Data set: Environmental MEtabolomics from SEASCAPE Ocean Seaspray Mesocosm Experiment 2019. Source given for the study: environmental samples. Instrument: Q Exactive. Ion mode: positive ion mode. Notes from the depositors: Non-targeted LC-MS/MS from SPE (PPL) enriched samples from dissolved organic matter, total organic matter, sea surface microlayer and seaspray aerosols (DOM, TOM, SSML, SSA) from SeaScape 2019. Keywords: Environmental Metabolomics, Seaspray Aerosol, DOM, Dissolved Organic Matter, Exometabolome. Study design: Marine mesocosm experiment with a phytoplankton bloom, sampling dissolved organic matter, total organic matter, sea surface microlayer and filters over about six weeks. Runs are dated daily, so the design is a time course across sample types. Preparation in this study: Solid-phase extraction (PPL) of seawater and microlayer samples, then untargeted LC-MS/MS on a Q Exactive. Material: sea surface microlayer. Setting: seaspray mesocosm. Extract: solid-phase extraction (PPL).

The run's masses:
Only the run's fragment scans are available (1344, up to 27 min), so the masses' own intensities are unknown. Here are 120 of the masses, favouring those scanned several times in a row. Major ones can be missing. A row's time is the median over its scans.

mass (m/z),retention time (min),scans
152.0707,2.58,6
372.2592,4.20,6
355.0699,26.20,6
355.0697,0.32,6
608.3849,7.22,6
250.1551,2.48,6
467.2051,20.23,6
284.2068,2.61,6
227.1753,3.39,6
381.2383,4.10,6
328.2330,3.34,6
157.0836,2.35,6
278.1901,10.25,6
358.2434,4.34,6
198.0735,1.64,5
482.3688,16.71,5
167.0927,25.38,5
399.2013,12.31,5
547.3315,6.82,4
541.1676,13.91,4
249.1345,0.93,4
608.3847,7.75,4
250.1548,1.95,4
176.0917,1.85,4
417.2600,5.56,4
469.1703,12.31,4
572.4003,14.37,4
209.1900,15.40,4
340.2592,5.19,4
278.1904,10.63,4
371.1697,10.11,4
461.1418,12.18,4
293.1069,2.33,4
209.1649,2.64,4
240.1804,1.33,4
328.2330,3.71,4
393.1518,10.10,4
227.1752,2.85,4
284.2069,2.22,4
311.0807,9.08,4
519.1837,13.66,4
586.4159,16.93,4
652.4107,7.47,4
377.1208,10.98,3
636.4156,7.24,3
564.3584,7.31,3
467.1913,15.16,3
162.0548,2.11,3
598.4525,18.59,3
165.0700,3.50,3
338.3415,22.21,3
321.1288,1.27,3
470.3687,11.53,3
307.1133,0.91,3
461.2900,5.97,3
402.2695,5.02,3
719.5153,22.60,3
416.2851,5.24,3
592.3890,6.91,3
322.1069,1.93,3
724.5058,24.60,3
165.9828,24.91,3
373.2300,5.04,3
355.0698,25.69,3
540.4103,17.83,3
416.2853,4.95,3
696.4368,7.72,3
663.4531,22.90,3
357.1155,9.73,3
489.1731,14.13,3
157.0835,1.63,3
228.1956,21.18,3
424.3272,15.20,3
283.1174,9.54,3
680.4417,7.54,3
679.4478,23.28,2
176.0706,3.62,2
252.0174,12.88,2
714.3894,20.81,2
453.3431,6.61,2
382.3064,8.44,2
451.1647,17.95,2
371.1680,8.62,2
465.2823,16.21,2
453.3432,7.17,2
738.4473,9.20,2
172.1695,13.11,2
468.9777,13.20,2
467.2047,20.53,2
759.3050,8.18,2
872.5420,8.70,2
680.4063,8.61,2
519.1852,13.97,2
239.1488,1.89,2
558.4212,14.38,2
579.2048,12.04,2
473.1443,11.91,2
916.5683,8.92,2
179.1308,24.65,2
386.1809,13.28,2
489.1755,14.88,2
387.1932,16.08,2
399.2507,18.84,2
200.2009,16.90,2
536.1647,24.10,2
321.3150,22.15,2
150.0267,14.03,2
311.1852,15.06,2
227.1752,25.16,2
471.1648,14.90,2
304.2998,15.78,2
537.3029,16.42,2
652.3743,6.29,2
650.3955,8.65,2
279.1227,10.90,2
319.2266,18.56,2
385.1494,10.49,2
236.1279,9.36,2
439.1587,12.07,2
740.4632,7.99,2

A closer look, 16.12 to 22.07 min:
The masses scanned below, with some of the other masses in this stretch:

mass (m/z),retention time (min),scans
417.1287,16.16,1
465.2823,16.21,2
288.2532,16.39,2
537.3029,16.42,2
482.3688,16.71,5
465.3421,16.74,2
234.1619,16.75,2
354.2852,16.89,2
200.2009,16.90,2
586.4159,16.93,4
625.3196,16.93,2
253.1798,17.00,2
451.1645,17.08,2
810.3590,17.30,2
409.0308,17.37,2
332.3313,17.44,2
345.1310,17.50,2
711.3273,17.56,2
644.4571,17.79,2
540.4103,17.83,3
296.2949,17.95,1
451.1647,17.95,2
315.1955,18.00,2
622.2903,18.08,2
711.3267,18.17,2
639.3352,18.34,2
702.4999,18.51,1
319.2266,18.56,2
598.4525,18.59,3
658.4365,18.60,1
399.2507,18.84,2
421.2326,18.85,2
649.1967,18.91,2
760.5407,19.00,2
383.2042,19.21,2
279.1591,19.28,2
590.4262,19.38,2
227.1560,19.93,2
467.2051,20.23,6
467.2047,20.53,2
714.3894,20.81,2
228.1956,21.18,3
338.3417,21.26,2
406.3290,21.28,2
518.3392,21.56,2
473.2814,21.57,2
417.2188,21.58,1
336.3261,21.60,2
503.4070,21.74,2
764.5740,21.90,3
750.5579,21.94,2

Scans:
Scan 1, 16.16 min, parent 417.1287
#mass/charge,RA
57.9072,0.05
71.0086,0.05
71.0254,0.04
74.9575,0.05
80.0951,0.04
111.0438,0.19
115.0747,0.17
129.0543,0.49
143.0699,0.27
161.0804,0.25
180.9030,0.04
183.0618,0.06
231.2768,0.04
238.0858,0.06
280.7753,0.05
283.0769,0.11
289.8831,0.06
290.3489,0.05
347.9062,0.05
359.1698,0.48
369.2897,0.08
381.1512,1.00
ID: Losses from the precursor: HCl to 381.1512. Fragments with one fitting formula: 161.0804 C7H13O4+, 143.0699 C7H11O3+, 129.0543 C6H9O3+, 115.0747 C6H11O2+, 111.0438 C6H7O2+. No confident formula. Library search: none.

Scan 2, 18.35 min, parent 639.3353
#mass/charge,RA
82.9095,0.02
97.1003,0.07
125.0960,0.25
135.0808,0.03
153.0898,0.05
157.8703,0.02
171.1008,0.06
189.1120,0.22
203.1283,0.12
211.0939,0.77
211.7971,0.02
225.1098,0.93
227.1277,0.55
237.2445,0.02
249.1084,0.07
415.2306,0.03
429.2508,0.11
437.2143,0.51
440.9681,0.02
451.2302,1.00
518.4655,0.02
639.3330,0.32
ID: Ion C31H52NaO12+, likely [M+Na]+ of C31H52O12; structure open.
Peak formulas, by exact mass: 97.1003 C7H13+ | 125.0960 C8H13O+ | 153.0898 C9H13O2+ | 171.1008 C9H15O3+ | 189.1120 C9H17O4+ | 203.1283 C10H19O4+ | 211.0939 C9H16NaO4+ | 225.1098 C10H18NaO4+ | 227.1277 C12H19O4+ | 249.1084 C12H18NaO4+ | 437.2143 C21H34NaO8+ | 451.2302 C22H36NaO8+ loss of C9H16O4 | 639.3330 precursor

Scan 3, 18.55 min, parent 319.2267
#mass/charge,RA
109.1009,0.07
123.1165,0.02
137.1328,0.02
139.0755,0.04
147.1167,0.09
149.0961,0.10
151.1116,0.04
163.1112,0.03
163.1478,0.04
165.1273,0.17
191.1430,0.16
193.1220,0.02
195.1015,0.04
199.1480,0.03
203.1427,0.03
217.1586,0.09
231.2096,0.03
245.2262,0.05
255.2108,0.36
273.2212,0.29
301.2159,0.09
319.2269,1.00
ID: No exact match. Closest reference: 7-hydroxy-1,4a-dimethyl-9-oxo-7-propan-2-yl-2,3,4,4b,5,6,10,10a-octahydrophenanthrene-1-carboxylic acid, CC(C)C1(O)C=C2C(=O)CC3C(C)(C(=O)O)CCCC3(C)C2CC1 ([M+H-H2O]+ 317.2111), shifted by +2.0157 (+H2). That gives C20H31O3+. Reads as two more hydrogens (a reduced form). The link is tentative.
Peak formulas, by exact mass: 109.1009 C8H13+ | 123.1165 C9H15+ loss of C11H16O3 | 137.1328 C10H17+ loss of C10H14O3 | 139.0755 C8H11O2+ loss of C12H20O | 147.1167 C11H15+ loss of C9H16O3 | 149.0961 C10H13O+ loss of C10H18O2 | 151.1116 C10H15O+ loss of C10H16O2 | 163.1112 C11H15O+ loss of C9H16O2 | 163.1478 C12H19+ loss of C8H12O3 | 165.1273 C11H17O+ loss of C9H14O2 | 191.1430 C13H19O+ loss of C7H12O2 | 199.1480 C15H19+ loss of C5H12O3 | 203.1427 C14H19O+ loss of C6H12O2 | 217.1586 C15H21O+ loss of C5H10O2 | 231.2096 C17H27+ loss of C3H4O3 | 245.2262 C18H29+ loss of C2H2O3 | 255.2108 C19H27+ loss of CH2O2 + H2O | 273.2212 C19H29O+ loss of CH2O2 | 301.2159 C20H29O2+ loss of H2O | 319.2269 precursor

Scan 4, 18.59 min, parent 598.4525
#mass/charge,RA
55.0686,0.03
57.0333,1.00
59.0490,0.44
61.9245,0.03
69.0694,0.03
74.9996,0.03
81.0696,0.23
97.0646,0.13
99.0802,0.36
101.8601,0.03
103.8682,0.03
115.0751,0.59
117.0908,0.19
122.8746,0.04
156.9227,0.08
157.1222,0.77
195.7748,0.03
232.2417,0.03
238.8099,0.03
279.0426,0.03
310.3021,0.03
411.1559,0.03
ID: Ion C30H64NO10+, likely [M+NH4]+ of C30H60O10; structure open.
Peak formulas, by exact mass: 57.0333 C3H5O+ | 59.0490 C3H7O+ | 81.0696 C6H9+ | 97.0646 C6H9O+ | 99.0802 C6H11O+ | 115.0751 C6H11O2+ | 117.0908 C6H13O2+ | 157.1222 C9H17O2+
Chance of each structure for C30H60O10 [M+NH4]+: C=CCOCC(C)OCC(C)OCC(C)OCC(C)OCC(C)OCC(C)OCC(C)OCC(C)OCC(C)O (in silico) (18%) | C=CCOC(C)COC(C)COC(C)COC(C)COC(C)COC(C)COC(C)COC(C)COC(C)CO (in silico) (5%) | other (77%)

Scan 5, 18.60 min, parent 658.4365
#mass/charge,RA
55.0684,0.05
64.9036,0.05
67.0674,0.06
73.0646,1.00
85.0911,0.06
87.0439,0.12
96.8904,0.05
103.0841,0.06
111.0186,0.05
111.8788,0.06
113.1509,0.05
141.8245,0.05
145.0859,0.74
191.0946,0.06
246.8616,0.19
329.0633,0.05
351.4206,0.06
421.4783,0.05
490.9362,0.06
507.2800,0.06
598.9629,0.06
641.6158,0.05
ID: Ion C31H64NO13+, likely [M+NH4]+ of C31H60O13; structure open. A better scan would help confirm this.
Peak formulas, by exact mass: 73.0646 C4H9O+ | 87.0439 C4H7O2+ | 145.0859 C7H13O3+

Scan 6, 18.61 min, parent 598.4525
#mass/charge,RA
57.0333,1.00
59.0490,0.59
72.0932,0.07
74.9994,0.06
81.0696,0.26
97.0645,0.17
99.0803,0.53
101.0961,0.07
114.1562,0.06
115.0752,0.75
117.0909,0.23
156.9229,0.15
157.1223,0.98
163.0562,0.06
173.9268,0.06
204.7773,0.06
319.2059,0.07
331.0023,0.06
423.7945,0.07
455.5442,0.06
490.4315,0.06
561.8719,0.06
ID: Ion C30H64NO10+, likely [M+NH4]+ of C30H60O10; structure open. Class: Organooxygen compounds.
Peak formulas, by exact mass: 57.0333 C3H5O+ | 59.0490 C3H7O+ | 81.0696 C6H9+ | 97.0645 C6H9O+ | 99.0803 C6H11O+ | 101.0961 C6H13O+ | 115.0752 C6H11O2+ | 117.0909 C6H13O2+ | 157.1223 C9H17O2+ | 319.2059 C23H27O+
Chance of each structure for C30H60O10 [M+NH4]+: C=CCOCC(C)OCC(C)OCC(C)OCC(C)OCC(C)OCC(C)OCC(C)OCC(C)OCC(C)O (in silico) (18%) | C=CCOC(C)COC(C)COC(C)COC(C)COC(C)COC(C)COC(C)COC(C)COC(C)CO (in silico) (5%) | other (77%)

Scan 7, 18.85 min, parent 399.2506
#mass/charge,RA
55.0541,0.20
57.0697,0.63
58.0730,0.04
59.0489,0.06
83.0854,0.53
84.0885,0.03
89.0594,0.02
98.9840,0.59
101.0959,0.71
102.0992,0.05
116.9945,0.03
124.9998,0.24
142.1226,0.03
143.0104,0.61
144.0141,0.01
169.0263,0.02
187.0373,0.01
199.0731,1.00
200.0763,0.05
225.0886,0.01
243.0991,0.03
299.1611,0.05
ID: Level 2: Tri(butoxyethyl)phosphate | C18H39O7P | [M+H]+ | CCCCOCCOP(=O)(OCCOCCCC)OCCOCCCC.
Peak formulas, by exact mass: 55.0541 C4H7+ | 57.0697 C4H9+ | 59.0489 C3H7O+ | 83.0854 C6H11+ | 89.0594 C4H9O2+ | 98.9840 H4O4P+ | 101.0959 C6H13O+ | 124.9998 C2H6O4P+ | 143.0104 C2H8O5P+ | 199.0731 C6H16O5P+ | 225.0886 C8H18O5P+ loss of C10H22O2 | 243.0991 C8H20O6P+ loss of C10H20O | 299.1611 C12H28O6P+ loss of C6H12O

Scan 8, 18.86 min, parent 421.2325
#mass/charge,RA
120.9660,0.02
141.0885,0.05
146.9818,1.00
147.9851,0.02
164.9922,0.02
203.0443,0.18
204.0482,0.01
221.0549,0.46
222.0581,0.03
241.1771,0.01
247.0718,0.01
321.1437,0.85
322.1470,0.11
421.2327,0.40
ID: Comes out with scan 7, and the two masses fit one molecule, C18H39O7P, as [M+H]+ there and [M+Na]+ here. So this ion is probably C18H39NaO7P+.
Peak formulas, by exact mass: 141.0885 C6H14NaO2+ | 146.9818 C2H5NaO4P+ | 203.0443 C6H13NaO4P+ | 221.0549 C6H15NaO5P+ | 321.1437 C12H27NaO6P+ loss of C6H12O | 421.2327 precursor
Chance of each structure for C18H39O7P [M+Na]+: Tri(butoxyethyl)phosphate, CCCCOCCOP(=O)(OCCOCCCC)OCCOCCCC (17%) | other (83%)

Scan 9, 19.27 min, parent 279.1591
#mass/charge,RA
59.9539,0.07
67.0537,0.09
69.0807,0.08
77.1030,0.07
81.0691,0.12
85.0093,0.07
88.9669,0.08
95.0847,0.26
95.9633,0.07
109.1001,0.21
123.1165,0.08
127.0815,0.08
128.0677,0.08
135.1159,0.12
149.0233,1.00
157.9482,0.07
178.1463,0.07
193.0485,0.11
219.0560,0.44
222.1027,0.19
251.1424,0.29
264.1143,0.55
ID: Composition C16H23O4+; not identified further.
Peak formulas, by exact mass: 67.0537 C5H7+ | 81.0691 C6H9+ loss of C10H14O4 | 95.0847 C7H11+ loss of C9H12O4 | 109.1001 C8H13+ loss of C8H10O4 | 123.1165 C9H15+ loss of C7H8O4 | 135.1159 C10H15+ loss of C6H8O4 | 149.0233 C8H5O3+ loss of C8H18O | 193.0485 C10H9O4+ loss of C6H14
Chance of each structure for C16H22O4 [M+H]+: Octyl hydrogen phthalate, CCCCCCCCOC(=O)c1ccccc1C(=O)O (7%) | Diisobutyl phthalate, CC(C)COC(=O)c1ccccc1C(=O)OCC(C)C (4%) | Dibutyl phthalate, CCCCOC(=O)c1ccccc1C(=O)OCCCC (4%) | other (85%)

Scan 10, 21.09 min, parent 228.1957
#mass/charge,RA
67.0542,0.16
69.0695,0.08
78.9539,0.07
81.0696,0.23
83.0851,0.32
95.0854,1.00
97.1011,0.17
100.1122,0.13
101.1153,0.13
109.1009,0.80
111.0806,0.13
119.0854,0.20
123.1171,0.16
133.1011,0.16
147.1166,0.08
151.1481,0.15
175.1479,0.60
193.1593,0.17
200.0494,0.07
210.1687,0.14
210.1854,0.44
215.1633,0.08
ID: Composition C13H26NO2+; not identified further.
Peak formulas, by exact mass: 67.0542 C5H7+ loss of C8H19NO2 | 69.0695 C5H9+ loss of C8H17NO2 | 81.0696 C6H9+ loss of C7H17NO2 | 83.0851 C6H11+ loss of C7H15NO2 | 95.0854 C7H11+ loss of C6H15NO2 | 97.1011 C7H13+ loss of C6H13NO2 | 100.1122 C6H14N+ loss of C7H12O2 | 109.1009 C8H13+ loss of C5H13NO2 | 111.0806 C7H11O+ loss of C6H15NO | 119.0854 C9H11+ | 123.1171 C9H15+ loss of C4H11NO2 | 133.1011 C10H13+ | 147.1166 C11H15+ | 151.1481 C11H19+ loss of C2H7NO2 | 175.1479 C13H19+ loss of 2 H2O + NH3 | 193.1593 C13H21O+ loss of H2O + NH3 | 210.1854 C13H24NO+ loss of H2O

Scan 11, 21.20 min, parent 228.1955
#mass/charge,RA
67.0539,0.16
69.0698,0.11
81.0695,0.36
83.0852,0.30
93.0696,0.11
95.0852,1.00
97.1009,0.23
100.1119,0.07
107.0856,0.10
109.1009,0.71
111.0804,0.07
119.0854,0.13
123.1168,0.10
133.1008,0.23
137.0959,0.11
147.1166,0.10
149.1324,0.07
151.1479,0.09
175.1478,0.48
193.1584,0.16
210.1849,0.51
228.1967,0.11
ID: Composition C13H26NO2+; not identified further.
Peak formulas, by exact mass: 67.0539 C5H7+ loss of C8H19NO2 | 69.0698 C5H9+ loss of C8H17NO2 | 81.0695 C6H9+ loss of C7H17NO2 | 83.0852 C6H11+ loss of C7H15NO2 | 93.0696 C7H9+ | 95.0852 C7H11+ loss of C6H15NO2 | 97.1009 C7H13+ loss of C6H13NO2 | 100.1119 C6H14N+ loss of C7H12O2 | 107.0856 C8H11+ | 109.1009 C8H13+ loss of C5H13NO2 | 111.0804 C7H11O+ loss of C6H15NO | 119.0854 C9H11+ | 123.1168 C9H15+ loss of C4H11NO2 | 133.1008 C10H13+ | 147.1166 C11H15+ | 149.1324 C11H17+ | 151.1479 C11H19+ loss of C2H7NO2 | 175.1478 C13H19+ loss of 2 H2O + NH3 | 193.1584 C13H21O+ loss of H2O + NH3 | 210.1849 C13H24NO+ loss of H2O | 228.1967 precursor

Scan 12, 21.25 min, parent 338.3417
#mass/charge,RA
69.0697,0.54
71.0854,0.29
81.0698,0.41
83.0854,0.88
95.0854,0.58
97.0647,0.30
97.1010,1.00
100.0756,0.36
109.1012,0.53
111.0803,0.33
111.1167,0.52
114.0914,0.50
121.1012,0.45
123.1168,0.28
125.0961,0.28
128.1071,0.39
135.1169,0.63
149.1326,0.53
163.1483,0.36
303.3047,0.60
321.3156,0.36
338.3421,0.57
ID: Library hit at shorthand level: FA 22:1 amide | C22H43NO | [M+H]+.
Peak formulas, by exact mass: 69.0697 C5H9+ | 71.0854 C5H11+ | 81.0698 C6H9+ | 83.0854 C6H11+ | 95.0854 C7H11+ | 97.0647 C6H9O+ | 97.1010 C7H13+ | 100.0756 C5H10NO+ | 109.1012 C8H13+ | 111.0803 C7H11O+ | 111.1167 C8H15+ | 114.0914 C6H12NO+ | 121.1012 C9H13+ | 123.1168 C9H15+ | 125.0961 C8H13O+ | 128.1071 C7H14NO+ | 135.1169 C10H15+ | 149.1326 C11H17+ | 163.1483 C12H19+ | 303.3047 C22H39+ loss of H2O + NH3 | 321.3156 C22H41O+ loss of NH3 | 338.3421 precursor

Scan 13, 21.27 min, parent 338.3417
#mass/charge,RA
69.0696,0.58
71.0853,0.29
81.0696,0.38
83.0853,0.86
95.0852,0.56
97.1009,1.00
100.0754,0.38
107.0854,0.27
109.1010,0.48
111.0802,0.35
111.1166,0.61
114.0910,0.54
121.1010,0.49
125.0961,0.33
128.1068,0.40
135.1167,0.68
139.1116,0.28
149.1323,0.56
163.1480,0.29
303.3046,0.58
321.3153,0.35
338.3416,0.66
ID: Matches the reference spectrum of FA 22:1 amide: C22H43NO, ion [M+H]+.
Peak formulas, by exact mass: 69.0696 C5H9+ | 71.0853 C5H11+ | 81.0696 C6H9+ | 83.0853 C6H11+ | 95.0852 C7H11+ | 97.1009 C7H13+ | 100.0754 C5H10NO+ | 107.0854 C8H11+ | 109.1010 C8H13+ | 111.0802 C7H11O+ | 111.1166 C8H15+ | 114.0910 C6H12NO+ | 121.1010 C9H13+ | 125.0961 C8H13O+ | 128.1068 C7H14NO+ | 135.1167 C10H15+ | 139.1116 C9H15O+ loss of C13H29N | 149.1323 C11H17+ | 163.1480 C12H19+ | 303.3046 C22H39+ loss of H2O + NH3 | 321.3153 C22H41O+ loss of NH3 | 338.3416 precursor

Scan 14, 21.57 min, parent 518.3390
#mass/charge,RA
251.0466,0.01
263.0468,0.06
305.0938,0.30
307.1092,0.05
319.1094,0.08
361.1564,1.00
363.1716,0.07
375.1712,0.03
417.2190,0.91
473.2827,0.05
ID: Ranked ion formulas (unconfirmed): C30H49NO4P+, score 0.42. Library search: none.

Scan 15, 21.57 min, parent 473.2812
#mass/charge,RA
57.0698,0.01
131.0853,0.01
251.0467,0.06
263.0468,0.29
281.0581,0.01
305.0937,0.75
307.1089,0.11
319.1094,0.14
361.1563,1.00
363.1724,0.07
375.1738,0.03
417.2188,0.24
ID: Ion C28H42O4P+, likely [M+H]+ of C28H41O4P; structure open.
Peak formulas, by exact mass: 251.0467 C12H12O4P+ | 263.0468 C13H12O4P+ | 305.0937 C16H18O4P+ loss of C12H24 | 307.1089 C16H20O4P+ loss of C12H22 | 319.1094 C17H20O4P+ loss of C11H22 | 361.1563 C20H26O4P+ loss of C8H16 | 363.1724 C20H28O4P+ loss of C8H14 | 417.2188 C24H34O4P+ loss of C4H8
Chance of each structure for C28H41O4P [M+H]+: CC(C)(C)c1cc2c(c(C(C)(C)C)c1)OP(=O)(O)Oc1c-2cc(C(C)(C)C)cc1C(C)(C)C (49%) | other (51%)

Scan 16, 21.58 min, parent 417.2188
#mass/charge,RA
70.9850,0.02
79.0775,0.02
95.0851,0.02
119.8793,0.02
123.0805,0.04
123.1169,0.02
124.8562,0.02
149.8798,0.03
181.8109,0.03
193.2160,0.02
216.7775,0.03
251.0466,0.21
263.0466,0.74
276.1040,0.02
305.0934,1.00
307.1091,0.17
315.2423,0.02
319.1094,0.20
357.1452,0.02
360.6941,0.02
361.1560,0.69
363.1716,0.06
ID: Ion formula probably C24H34O4P+. May be an in-source fragment.
Peak formulas, by exact mass: 251.0466 C12H12O4P+ loss of C12H22 | 263.0466 C13H12O4P+ loss of C11H22 | 305.0934 C16H18O4P+ loss of C8H16 | 307.1091 C16H20O4P+ loss of C8H14 | 319.1094 C17H20O4P+ loss of C7H14 | 361.1560 C20H26O4P+ loss of C4H8 | 363.1716 C20H28O4P+ loss of C4H6

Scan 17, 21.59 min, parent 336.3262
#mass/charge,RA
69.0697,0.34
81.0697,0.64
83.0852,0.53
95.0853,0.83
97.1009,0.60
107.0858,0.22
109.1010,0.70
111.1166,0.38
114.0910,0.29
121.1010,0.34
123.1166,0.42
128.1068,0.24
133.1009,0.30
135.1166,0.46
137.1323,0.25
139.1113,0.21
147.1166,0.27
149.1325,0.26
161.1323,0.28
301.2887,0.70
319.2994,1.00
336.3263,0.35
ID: Ion C22H42NO+, likely [M+H]+ of C22H41NO; structure open.
Peak formulas, by exact mass: 69.0697 C5H9+ | 81.0697 C6H9+ | 83.0852 C6H11+ | 95.0853 C7H11+ | 97.1009 C7H13+ | 107.0858 C8H11+ | 109.1010 C8H13+ | 111.1166 C8H15+ | 114.0910 C6H12NO+ | 121.1010 C9H13+ | 123.1166 C9H15+ | 128.1068 C7H14NO+ | 133.1009 C10H13+ | 135.1166 C10H15+ | 137.1323 C10H17+ loss of C12H25NO | 139.1113 C9H15O+ loss of C13H27N | 147.1166 C11H15+ | 149.1325 C11H17+ loss of C11H25NO | 161.1323 C12H17+ | 301.2887 C22H37+ loss of H2O + NH3 | 319.2994 C22H39O+ loss of NH3 | 336.3263 precursor

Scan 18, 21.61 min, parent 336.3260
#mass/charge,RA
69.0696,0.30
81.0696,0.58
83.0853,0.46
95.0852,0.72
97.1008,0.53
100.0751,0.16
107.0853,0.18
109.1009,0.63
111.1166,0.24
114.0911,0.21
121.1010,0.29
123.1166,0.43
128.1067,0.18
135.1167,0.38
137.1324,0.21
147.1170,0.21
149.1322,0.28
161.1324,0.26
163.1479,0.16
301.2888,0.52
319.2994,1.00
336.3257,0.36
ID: Ion C22H42NO+, likely [M+H]+ of C22H41NO; structure open.
Peak formulas, by exact mass: 69.0696 C5H9+ | 81.0696 C6H9+ | 83.0853 C6H11+ | 95.0852 C7H11+ | 97.1008 C7H13+ | 100.0751 C5H10NO+ | 107.0853 C8H11+ | 109.1009 C8H13+ | 111.1166 C8H15+ | 114.0911 C6H12NO+ | 121.1010 C9H13+ | 123.1166 C9H15+ | 128.1067 C7H14NO+ | 135.1167 C10H15+ | 137.1324 C10H17+ loss of C12H25NO | 147.1170 C11H15+ | 149.1322 C11H17+ loss of C11H25NO | 161.1324 C12H17+ | 163.1479 C12H19+ loss of C10H23NO | 301.2888 C22H37+ loss of H2O + NH3 | 319.2994 C22H39O+ loss of NH3 | 336.3257 precursor

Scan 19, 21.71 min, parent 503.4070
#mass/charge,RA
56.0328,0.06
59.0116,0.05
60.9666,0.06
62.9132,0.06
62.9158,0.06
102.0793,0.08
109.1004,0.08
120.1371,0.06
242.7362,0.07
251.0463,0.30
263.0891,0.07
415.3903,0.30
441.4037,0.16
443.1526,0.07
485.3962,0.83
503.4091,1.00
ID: Losses from the precursor: H2O to 485.3962. Fragments with one fitting formula: 109.1004 C8H13+. Ranked ion formulas (unconfirmed): C30H56NaO4+, score 0.09. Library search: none.

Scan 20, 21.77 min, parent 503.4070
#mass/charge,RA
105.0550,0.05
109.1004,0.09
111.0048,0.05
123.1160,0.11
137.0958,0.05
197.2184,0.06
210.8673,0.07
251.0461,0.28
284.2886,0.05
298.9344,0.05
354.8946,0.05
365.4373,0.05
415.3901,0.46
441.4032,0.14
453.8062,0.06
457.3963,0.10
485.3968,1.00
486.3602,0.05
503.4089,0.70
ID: Ion formula probably C30H56NaO4+. A better scan would help confirm this.
Peak formulas, by exact mass: 105.0550 C4H9O3+ | 109.1004 C8H13+ | 111.0048 C3H4NaO3+ | 123.1160 C9H15+ | 137.0958 C9H13O+ | 415.3901 C27H52NaO+ loss of C3H4O3 | 485.3968 C30H54NaO3+ loss of H2O | 503.4089 precursor

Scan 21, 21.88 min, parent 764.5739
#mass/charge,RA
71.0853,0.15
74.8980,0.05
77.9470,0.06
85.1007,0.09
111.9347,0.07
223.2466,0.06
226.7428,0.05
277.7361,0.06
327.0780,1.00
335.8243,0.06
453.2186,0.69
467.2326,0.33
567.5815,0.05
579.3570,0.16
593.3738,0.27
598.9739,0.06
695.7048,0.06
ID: Fragments with one fitting formula: 85.1007 C6H13+, 71.0853 C5H11+. No confident formula. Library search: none.

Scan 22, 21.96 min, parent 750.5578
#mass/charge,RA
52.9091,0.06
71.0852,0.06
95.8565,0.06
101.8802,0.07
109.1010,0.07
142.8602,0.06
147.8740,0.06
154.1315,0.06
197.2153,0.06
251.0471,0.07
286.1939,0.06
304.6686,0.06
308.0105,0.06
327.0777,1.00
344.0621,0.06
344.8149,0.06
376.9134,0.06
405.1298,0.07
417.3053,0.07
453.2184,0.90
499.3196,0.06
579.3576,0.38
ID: Fragments with one fitting formula: 109.1010 C8H13+, 71.0852 C5H11+. No confident formula. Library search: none.

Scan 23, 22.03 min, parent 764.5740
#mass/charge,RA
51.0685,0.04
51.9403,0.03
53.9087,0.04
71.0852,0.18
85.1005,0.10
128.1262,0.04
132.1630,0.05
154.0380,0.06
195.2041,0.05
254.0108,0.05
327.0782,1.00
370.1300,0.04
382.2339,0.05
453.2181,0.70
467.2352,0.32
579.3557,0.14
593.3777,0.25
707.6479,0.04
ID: Fragments with one fitting formula: 85.1005 C6H13+, 71.0852 C5H11+. No confident formula. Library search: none.

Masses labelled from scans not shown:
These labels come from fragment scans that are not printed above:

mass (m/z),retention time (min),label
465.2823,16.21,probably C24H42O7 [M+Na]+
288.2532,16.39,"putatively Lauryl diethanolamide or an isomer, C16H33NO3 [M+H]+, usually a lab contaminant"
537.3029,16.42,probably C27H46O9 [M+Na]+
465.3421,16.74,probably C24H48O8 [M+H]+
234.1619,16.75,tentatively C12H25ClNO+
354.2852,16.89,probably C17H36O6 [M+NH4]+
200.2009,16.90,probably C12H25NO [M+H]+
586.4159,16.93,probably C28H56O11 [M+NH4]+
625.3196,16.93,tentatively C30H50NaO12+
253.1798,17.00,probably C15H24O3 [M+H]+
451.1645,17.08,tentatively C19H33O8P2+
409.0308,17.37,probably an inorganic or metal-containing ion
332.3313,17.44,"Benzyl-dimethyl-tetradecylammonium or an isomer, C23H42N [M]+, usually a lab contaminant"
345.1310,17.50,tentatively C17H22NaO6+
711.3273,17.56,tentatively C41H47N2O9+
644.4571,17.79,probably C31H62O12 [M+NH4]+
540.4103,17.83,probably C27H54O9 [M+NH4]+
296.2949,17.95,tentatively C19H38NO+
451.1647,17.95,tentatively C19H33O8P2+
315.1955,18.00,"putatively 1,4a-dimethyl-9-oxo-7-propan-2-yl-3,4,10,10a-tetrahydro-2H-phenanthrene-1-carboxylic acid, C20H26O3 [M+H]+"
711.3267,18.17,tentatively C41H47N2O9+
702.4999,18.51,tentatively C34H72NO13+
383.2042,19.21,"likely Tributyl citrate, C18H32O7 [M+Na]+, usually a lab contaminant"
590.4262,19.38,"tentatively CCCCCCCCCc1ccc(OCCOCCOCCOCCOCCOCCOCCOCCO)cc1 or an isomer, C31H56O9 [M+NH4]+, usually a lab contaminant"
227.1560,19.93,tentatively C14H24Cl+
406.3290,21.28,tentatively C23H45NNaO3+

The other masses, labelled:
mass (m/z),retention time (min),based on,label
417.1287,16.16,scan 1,unlabelled
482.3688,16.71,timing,probably [M+NH4]+ of the molecule that gives 465.3421 (C24H48O8)
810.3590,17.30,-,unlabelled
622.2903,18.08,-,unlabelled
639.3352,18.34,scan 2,probably C31H52O12 [M+Na]+
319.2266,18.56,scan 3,C20H31O3+
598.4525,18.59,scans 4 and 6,probably C30H60O10 [M+NH4]+
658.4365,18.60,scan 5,probably C31H60O13 [M+NH4]+
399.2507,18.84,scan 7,"putatively Tri(butoxyethyl)phosphate, C18H39O7P [M+H]+, usually a lab contaminant"
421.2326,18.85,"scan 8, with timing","probably [M+Na]+ of the molecule that gives 399.2507 (putatively Tri(butoxyethyl)phosphate), usually a lab contaminant"
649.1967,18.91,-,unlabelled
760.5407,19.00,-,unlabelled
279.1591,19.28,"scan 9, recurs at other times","C16H23O4+ (perhaps background, or a peak's tail)"
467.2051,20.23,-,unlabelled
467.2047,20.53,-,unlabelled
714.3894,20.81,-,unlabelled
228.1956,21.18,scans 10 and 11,C13H26NO2+
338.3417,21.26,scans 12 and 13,"putatively FA 22:1 amide, C22H43NO [M+H]+, usually a lab contaminant"
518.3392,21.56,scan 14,unlabelled
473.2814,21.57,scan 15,probably C28H41O4P [M+H]+
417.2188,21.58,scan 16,tentatively C24H34O4P+
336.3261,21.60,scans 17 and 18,probably C22H41NO [M+H]+
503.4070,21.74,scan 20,tentatively C30H56NaO4+
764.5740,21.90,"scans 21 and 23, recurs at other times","unlabelled (perhaps background, or a peak's tail)"
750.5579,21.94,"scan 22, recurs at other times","unlabelled (perhaps background, or a peak's tail)"

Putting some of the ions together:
- At 16.74 min, 2 masses probably come from one molecule, C24H48O8: 465.3421 [M+H]+ and 482.3688 [M+NH4]+.
- At 18.84 min, 2 masses probably come from one molecule, putatively Tri(butoxyethyl)phosphate (C18H39O7P), usually a lab contaminant: 399.2507 [M+H]+ and 421.2326 [M+Na]+.